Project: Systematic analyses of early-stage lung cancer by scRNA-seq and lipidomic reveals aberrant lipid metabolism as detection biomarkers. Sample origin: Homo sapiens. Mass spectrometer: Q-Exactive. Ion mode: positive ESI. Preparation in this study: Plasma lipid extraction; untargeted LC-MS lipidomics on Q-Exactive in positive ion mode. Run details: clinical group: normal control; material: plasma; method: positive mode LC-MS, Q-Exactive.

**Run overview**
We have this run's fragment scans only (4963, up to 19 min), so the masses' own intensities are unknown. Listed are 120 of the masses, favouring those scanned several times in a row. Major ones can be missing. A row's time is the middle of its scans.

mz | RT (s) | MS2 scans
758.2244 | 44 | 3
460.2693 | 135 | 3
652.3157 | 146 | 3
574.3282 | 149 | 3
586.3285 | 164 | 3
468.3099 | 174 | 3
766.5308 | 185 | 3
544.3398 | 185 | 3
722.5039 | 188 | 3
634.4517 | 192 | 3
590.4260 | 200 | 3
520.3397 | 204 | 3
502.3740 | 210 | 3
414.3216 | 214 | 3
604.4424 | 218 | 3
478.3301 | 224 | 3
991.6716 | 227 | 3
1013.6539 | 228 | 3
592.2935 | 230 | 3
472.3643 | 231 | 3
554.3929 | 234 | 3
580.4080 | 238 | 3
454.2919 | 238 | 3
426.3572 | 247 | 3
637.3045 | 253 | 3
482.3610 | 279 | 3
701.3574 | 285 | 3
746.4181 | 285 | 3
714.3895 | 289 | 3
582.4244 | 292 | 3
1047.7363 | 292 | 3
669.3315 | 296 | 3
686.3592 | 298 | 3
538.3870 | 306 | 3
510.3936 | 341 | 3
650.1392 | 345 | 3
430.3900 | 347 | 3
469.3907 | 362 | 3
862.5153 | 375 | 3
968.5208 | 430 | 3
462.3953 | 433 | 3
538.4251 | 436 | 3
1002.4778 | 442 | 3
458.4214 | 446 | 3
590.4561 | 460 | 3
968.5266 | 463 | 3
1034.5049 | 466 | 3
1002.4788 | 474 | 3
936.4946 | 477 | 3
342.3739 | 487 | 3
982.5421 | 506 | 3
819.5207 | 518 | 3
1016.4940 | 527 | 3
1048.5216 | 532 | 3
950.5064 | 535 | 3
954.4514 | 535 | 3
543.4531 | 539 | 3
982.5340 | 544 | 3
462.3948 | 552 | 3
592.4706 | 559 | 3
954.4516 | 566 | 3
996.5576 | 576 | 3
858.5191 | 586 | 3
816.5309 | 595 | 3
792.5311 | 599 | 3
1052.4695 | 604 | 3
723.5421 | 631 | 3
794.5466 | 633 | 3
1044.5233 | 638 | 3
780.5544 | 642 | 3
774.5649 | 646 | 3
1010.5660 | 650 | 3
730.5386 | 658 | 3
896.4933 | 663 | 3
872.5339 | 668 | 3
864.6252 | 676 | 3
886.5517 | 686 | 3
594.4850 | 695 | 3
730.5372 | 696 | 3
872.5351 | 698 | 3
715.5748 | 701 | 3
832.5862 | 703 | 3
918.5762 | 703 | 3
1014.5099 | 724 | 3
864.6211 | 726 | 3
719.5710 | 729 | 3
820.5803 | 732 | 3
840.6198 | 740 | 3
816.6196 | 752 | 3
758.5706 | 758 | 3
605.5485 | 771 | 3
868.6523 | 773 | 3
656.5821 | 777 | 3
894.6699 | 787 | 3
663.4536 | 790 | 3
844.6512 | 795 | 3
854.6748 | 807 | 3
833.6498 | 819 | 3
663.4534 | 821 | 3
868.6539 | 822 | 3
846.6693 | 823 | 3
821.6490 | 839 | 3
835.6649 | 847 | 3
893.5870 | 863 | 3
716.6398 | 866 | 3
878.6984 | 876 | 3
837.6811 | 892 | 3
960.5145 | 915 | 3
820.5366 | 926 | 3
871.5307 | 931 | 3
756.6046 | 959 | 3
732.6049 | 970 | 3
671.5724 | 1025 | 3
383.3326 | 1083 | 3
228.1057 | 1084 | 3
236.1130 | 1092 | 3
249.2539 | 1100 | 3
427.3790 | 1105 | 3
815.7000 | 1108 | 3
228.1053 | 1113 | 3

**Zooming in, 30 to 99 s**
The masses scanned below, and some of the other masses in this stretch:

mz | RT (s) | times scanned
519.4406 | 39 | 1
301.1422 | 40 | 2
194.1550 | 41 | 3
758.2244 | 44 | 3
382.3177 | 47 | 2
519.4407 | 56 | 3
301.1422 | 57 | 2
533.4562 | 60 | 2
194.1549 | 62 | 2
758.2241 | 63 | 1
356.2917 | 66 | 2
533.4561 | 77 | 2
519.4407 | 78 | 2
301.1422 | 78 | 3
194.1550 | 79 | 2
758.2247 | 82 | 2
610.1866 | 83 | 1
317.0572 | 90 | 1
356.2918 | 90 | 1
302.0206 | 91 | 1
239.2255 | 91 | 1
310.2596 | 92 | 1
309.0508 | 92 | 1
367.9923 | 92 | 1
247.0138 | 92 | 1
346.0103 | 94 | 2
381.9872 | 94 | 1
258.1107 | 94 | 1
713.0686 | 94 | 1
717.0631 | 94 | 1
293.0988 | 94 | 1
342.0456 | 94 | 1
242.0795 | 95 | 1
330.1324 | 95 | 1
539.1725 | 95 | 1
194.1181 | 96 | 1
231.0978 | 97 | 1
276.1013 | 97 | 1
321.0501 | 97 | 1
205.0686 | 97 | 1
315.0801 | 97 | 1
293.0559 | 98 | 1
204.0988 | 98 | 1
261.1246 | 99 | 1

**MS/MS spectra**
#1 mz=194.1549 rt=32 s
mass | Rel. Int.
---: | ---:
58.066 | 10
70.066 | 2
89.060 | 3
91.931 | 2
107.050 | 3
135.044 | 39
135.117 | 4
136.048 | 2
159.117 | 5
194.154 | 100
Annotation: Ion C12H20NO+, likely [M+H]+ of C12H19NO; structure open.

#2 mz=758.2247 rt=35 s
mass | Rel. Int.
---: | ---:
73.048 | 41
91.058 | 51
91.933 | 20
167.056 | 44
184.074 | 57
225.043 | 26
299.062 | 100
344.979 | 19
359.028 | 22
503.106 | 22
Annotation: Reads as siloxane background ion.

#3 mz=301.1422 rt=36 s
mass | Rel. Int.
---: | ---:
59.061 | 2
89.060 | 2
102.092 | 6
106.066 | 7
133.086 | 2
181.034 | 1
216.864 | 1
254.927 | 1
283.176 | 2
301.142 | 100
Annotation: Small ions: 106.066 C7H8N+, 89.060 C4H9O2+, 59.061 C2H7N2+. Often a marker: 89.060 (polyethylene glycol unit); isomers are possible.

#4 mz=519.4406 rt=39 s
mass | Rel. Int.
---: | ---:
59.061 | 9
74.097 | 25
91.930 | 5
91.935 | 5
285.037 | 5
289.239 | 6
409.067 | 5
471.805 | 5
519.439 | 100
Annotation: Ion formula probably C31H60NaO4+. Another ion of the same compound would help confirm this.

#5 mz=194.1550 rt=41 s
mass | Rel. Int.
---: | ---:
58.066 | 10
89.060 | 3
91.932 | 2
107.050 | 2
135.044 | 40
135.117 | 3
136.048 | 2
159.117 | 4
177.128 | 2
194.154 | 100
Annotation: Ion C12H20NO+, likely [M+H]+ of C12H19NO; structure open.

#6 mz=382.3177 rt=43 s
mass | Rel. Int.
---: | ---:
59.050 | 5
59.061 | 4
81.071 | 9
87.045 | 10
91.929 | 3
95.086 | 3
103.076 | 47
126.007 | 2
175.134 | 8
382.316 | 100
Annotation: Small ions: 95.086 C7H11+, 87.045 C4H7O2+, 81.071 C6H9+, 59.061 C2H7N2+, 59.050 C3H7O+. Ranked ion formulas (unconfirmed): C20H40N5O2+, score 0.42.

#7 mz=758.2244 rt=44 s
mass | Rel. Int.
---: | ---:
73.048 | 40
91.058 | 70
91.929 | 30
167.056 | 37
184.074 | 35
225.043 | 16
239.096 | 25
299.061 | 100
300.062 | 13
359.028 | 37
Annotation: Reads as siloxane background ion.

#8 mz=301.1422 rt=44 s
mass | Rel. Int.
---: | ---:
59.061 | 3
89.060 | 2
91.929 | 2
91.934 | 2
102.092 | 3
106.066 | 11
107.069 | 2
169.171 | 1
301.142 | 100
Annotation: Small ions: 169.171 C10H21N2+, 106.066 C7H8N+, 89.060 C4H9O2+, 59.061 C2H7N2+. Often a marker: 89.060 (polyethylene glycol unit); isomers are possible.

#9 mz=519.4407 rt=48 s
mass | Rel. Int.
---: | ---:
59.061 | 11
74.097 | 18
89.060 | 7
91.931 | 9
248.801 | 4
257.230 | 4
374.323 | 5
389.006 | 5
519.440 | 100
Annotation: The ion is C31H60NaO4+. Another ion of the same compound would help confirm this.

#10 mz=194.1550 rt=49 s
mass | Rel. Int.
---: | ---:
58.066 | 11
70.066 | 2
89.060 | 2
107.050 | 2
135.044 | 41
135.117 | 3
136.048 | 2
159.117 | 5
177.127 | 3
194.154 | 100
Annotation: Ion C12H20NO+, likely [M+H]+ of C12H19NO; structure open.

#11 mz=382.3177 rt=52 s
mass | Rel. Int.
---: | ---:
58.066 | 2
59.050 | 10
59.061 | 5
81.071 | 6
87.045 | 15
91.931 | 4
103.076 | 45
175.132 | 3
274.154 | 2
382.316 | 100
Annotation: Small ions: 87.045 C4H7O2+, 81.071 C6H9+, 59.061 C2H7N2+, 59.050 C3H7O+, 58.066 C3H8N+. Ranked ion formulas (unconfirmed): C20H40N5O2+, score 0.37.

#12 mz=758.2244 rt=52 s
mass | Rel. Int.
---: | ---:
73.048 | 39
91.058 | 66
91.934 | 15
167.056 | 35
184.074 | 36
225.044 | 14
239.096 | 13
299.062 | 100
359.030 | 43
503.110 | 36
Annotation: Reads as siloxane background ion.

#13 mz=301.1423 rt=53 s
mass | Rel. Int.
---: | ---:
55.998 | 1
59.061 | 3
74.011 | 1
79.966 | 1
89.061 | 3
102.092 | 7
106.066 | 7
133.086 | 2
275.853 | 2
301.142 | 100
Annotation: Small ions: 106.066 C7H8N+, 89.061 C4H9O2+, 59.061 C2H7N2+. Often a marker: 89.061 (polyethylene glycol unit); isomers are possible.

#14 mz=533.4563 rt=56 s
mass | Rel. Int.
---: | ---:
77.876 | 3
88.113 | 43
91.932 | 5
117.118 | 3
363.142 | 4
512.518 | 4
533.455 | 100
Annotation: The ion is C32H62NaO4+. Another ion of the same compound would help confirm this.

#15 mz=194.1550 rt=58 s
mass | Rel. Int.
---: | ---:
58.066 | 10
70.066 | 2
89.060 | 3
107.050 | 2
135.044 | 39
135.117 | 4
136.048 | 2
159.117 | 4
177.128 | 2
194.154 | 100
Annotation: Ion C12H20NO+, likely [M+H]+ of C12H19NO; structure open.

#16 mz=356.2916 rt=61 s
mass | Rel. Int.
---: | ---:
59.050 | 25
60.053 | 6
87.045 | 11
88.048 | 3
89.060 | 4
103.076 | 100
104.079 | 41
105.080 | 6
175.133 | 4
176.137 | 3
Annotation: Ion C17H40NO6+, likely [M+NH4]+ of C17H36O6; structure open. The selected precursor is its M+2 isotope peak.

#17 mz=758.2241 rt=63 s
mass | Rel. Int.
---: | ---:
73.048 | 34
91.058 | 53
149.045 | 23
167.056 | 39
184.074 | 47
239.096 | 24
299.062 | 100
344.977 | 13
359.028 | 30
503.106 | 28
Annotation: Reads as siloxane background ion.

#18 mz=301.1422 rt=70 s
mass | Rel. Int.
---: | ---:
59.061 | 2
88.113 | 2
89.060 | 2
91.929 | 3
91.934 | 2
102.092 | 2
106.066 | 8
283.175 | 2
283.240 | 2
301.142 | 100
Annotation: Small ions: 106.066 C7H8N+, 89.060 C4H9O2+, 88.113 C5H14N+, 59.061 C2H7N2+. Often a marker: 89.060 (polyethylene glycol unit); isomers are possible.

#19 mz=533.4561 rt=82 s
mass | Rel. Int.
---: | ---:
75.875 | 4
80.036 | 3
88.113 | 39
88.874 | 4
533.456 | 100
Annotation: The ion is C32H62NaO4+. Another ion of the same compound would help confirm this.

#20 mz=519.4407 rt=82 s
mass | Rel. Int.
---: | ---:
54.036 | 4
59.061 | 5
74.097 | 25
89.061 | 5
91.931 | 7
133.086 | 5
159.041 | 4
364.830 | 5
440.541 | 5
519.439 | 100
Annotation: Ion formula probably C31H60NaO4+. Another ion of the same compound would help confirm this.

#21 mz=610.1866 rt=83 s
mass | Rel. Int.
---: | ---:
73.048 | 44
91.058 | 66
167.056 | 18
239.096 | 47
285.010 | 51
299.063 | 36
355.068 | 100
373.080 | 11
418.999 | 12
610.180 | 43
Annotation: Reads as siloxane background ion.

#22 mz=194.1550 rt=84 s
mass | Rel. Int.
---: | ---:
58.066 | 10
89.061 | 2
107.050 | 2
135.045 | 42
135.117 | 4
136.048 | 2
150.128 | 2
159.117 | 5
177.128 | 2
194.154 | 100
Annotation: Ion C12H20NO+, likely [M+H]+ of C12H19NO; structure open.

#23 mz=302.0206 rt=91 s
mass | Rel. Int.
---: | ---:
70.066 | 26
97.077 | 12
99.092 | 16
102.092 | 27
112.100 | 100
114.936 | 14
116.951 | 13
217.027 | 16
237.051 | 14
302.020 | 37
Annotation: Small ions: 99.092 C5H11N2+, 97.077 C5H9N2+, 70.066 C4H8N+. Often a marker: 70.066 (proline immonium); isomers are possible.

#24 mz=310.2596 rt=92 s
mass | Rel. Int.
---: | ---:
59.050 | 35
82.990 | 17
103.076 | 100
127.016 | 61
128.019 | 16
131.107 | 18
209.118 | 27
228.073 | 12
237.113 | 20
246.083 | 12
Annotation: Ion C15H36NO5+, likely [M+NH4]+ of C15H32O5; structure open. This scan alone may not settle the call.
Peak formulas, by exact mass: 131.107 C7H15O2+; 103.076 C5H11O2+; 59.050 C3H7O+
Chance of each structure for C15H32O5 [M+NH4]+: CCCCOCCOCCOCOCCOCCCC (in silico) 0.17; not listed 0.83

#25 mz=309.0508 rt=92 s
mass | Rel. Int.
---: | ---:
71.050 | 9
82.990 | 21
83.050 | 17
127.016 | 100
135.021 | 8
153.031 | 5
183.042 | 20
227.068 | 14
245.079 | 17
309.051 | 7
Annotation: Ion formula probably C7H19O9P2+.
Peak formulas, by exact mass: 309.051 C7H19O9P2+ precursor; 227.068 C7H16O6P+ (loss of H3O3P); 183.042 C5H12O5P+ (loss of C2H7O4P); 153.031 C4H10O4P+ (loss of C3H9O5P); 135.021 C4H8O3P+; 127.016 C2H8O4P+ (loss of C5H11O5P); 83.050 C5H7O+; 82.990 H4O3P+; 71.050 C4H7O+
Chance of each structure for C7H18O9P2 [M+H]+: COP(=O)(OC)OCC(CO)(CO)COP(O)O (in silico) 0.14; not listed 0.86

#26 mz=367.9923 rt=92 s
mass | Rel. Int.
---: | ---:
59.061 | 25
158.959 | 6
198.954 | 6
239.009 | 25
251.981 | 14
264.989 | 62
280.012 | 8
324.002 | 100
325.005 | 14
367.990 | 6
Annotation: Reads as metal adduct ion. This scan alone may not settle the call.

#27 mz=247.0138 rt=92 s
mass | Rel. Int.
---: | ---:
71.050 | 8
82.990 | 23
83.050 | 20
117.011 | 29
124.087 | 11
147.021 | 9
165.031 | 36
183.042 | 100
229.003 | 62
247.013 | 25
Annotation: Ion C5H13O7P2+, likely [M+H]+ of C5H12O7P2; structure open.
Peak formulas, by exact mass: 247.013 C5H13O7P2+ precursor; 229.003 C5H11O6P2+ (loss of H2O); 165.031 C5H10O4P+ (loss of H3O3P); 147.021 C5H8O3P+; 83.050 C5H7O+; 82.990 H4O3P+ (loss of C5H9O4P); 71.050 C4H7O+ (loss of CH6O6P2)

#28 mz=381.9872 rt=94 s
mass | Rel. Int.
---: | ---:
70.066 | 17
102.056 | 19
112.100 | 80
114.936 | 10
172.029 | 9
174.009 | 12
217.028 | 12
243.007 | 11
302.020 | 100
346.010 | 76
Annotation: Reads as iron adduct ion (FeC13H12NO9+).

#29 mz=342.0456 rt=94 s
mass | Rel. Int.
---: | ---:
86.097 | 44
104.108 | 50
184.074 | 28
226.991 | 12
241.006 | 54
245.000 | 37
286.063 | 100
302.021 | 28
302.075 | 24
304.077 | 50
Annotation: Small ions: 104.108 C5H14NO+, 86.097 C5H12N+. Often a marker: 104.108 (choline); isomers are possible.

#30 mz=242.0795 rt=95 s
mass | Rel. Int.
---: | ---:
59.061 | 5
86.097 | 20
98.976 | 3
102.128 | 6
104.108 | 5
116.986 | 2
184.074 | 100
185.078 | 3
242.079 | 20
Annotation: Ion formula probably C7H17NO6P+.
Peak formulas, by exact mass: 242.079 C7H17NO6P+ precursor; 104.108 C5H14NO+ (loss of C2H3O5P); 102.128 C6H16N+ (loss of CHO6P); 86.097 C5H12N+ (loss of C2H5O6P)
Chance of each structure for C7H17NO6P [M+H]+: C[N+](C)(C)CCOP(=O)(O)OCC(=O)O 0.38; not listed 0.62

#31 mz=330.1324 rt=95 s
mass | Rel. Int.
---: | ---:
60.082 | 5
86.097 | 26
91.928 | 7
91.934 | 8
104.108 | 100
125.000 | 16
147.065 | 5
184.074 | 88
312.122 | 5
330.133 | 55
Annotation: A weak lead: LPC 3:0;O, C11H24NO8P, [M+H]+.
Peak formulas, by exact mass: 330.133 C11H25NO8P+ precursor; 312.122 C11H23NO7P+ (loss of H2O); 147.065 C6H11O4+ (loss of C5H14NO4P); 125.000 C2H6O4P+; 104.108 C5H14NO+; 86.097 C5H12N+; 60.082 C3H10N+

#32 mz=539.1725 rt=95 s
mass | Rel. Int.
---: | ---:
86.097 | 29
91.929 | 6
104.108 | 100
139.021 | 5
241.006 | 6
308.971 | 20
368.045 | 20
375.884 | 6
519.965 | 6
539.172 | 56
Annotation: Small ions: 104.108 C5H14NO+, 86.097 C5H12N+. Often a marker: 104.108 (choline), 86.097 (leucine or isoleucine immonium); isomers are possible. Ranked ion formulas (unconfirmed): C20H31N2O15+, score 0.10.

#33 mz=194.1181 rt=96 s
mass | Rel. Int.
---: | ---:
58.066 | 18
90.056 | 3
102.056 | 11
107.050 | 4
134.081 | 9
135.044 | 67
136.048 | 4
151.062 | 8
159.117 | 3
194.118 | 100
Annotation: [M]+ of C11H16NO2; best candidate, uncertain: (4-carboxyphenyl)methyl-trimethylazanium, C[N+](C)(C)Cc1ccc(C(=O)O)cc1.
Peak formulas, by exact mass: 194.118 C11H16NO2+ precursor; 135.044 C8H7O2+ (loss of C3H9N); 107.050 C7H7O+ (loss of C4H9NO); 102.056 C4H8NO2+ (loss of C7H8); 90.056 C3H8NO2+ (loss of C8H8); 58.066 C3H8N+ (loss of C8H8O2)
Chance of each structure for C11H16NO2 [M]+: (4-carboxyphenyl)methyl-trimethylazanium, C[N+](C)(C)Cc1ccc(C(=O)O)cc1 0.53; (3-carboxyphenyl)methyl-trimethylazanium, C[N+](C)(C)Cc1cccc(C(=O)O)c1 0.06; not listed 0.41

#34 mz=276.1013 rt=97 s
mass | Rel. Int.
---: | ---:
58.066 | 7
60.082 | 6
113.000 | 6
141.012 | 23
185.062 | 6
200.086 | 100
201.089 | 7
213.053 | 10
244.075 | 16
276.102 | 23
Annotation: Reads as iron adduct ion (FeC11H24O4+).

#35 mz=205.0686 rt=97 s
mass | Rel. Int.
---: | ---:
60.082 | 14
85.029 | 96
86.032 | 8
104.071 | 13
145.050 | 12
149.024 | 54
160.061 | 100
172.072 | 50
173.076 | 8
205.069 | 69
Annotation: The ion is C6H14NaO6+. This scan alone may not settle the call.

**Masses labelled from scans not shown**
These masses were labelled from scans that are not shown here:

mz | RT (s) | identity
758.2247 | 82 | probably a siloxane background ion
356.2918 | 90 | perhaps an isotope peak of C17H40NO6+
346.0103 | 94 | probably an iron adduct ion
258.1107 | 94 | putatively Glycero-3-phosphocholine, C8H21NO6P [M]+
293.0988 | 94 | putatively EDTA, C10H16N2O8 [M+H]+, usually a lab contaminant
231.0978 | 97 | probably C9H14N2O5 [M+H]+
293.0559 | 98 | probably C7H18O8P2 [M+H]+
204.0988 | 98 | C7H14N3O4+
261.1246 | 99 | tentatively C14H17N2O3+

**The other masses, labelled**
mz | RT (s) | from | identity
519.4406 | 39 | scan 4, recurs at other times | tentatively C31H60NaO4+ (perhaps background, or a peak's tail)
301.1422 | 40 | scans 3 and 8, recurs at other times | no label (perhaps background, or a peak's tail)
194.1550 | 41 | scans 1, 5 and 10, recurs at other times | probably C12H19NO [M+H]+ (perhaps background, or a peak's tail)
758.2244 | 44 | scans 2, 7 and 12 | probably a siloxane background ion
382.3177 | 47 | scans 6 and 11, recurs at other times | no label (perhaps background, or a peak's tail)
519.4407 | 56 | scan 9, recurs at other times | probably C31H60NaO4+ (perhaps background, or a peak's tail)
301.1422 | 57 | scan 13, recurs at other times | no label (perhaps background, or a peak's tail)
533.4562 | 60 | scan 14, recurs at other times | probably C32H62NaO4+ (perhaps background, or a peak's tail)
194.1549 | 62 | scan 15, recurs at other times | probably C12H19NO [M+H]+ (perhaps background, or a peak's tail)
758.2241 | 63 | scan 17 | probably a siloxane background ion
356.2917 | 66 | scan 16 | perhaps an isotope peak of C17H40NO6+
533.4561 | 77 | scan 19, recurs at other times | probably C32H62NaO4+ (perhaps background, or a peak's tail)
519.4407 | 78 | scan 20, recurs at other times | tentatively C31H60NaO4+ (perhaps background, or a peak's tail)
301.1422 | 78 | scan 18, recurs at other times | no label (perhaps background, or a peak's tail)
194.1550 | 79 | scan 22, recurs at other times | probably C12H19NO [M+H]+ (perhaps background, or a peak's tail)
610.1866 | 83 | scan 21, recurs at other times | probably a siloxane background ion (perhaps background, or a peak's tail)
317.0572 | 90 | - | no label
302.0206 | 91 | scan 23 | no label
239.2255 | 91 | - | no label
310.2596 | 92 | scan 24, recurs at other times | probably C15H32O5 [M+NH4]+ (perhaps background, or a peak's tail)
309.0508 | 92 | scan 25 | tentatively C7H19O9P2+
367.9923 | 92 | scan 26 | probably a metal adduct ion
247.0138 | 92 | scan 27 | probably C5H12O7P2 [M+H]+
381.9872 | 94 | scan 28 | probably an iron adduct ion
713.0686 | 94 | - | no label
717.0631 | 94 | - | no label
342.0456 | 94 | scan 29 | no label
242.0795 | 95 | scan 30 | tentatively C7H17NO6P+
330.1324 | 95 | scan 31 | tentatively LPC 3:0;O, C11H24NO8P [M+H]+
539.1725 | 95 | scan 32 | no label
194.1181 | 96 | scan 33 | tentatively (4-carboxyphenyl)methyl-trimethylazanium, C11H16NO2 [M]+, usually a lab contaminant
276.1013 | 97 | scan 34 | probably an iron adduct ion
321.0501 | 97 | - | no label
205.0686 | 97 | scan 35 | probably C6H14NaO6+
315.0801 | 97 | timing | probably [M+Na]+ of the molecule that gives 293.0988 (putatively EDTA), usually a lab contaminant

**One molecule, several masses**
- At 94 s, 2 masses probably come from one molecule, putatively EDTA (C10H16N2O8), usually a lab contaminant: 293.0988 [M+H]+ and 315.0801 [M+Na]+.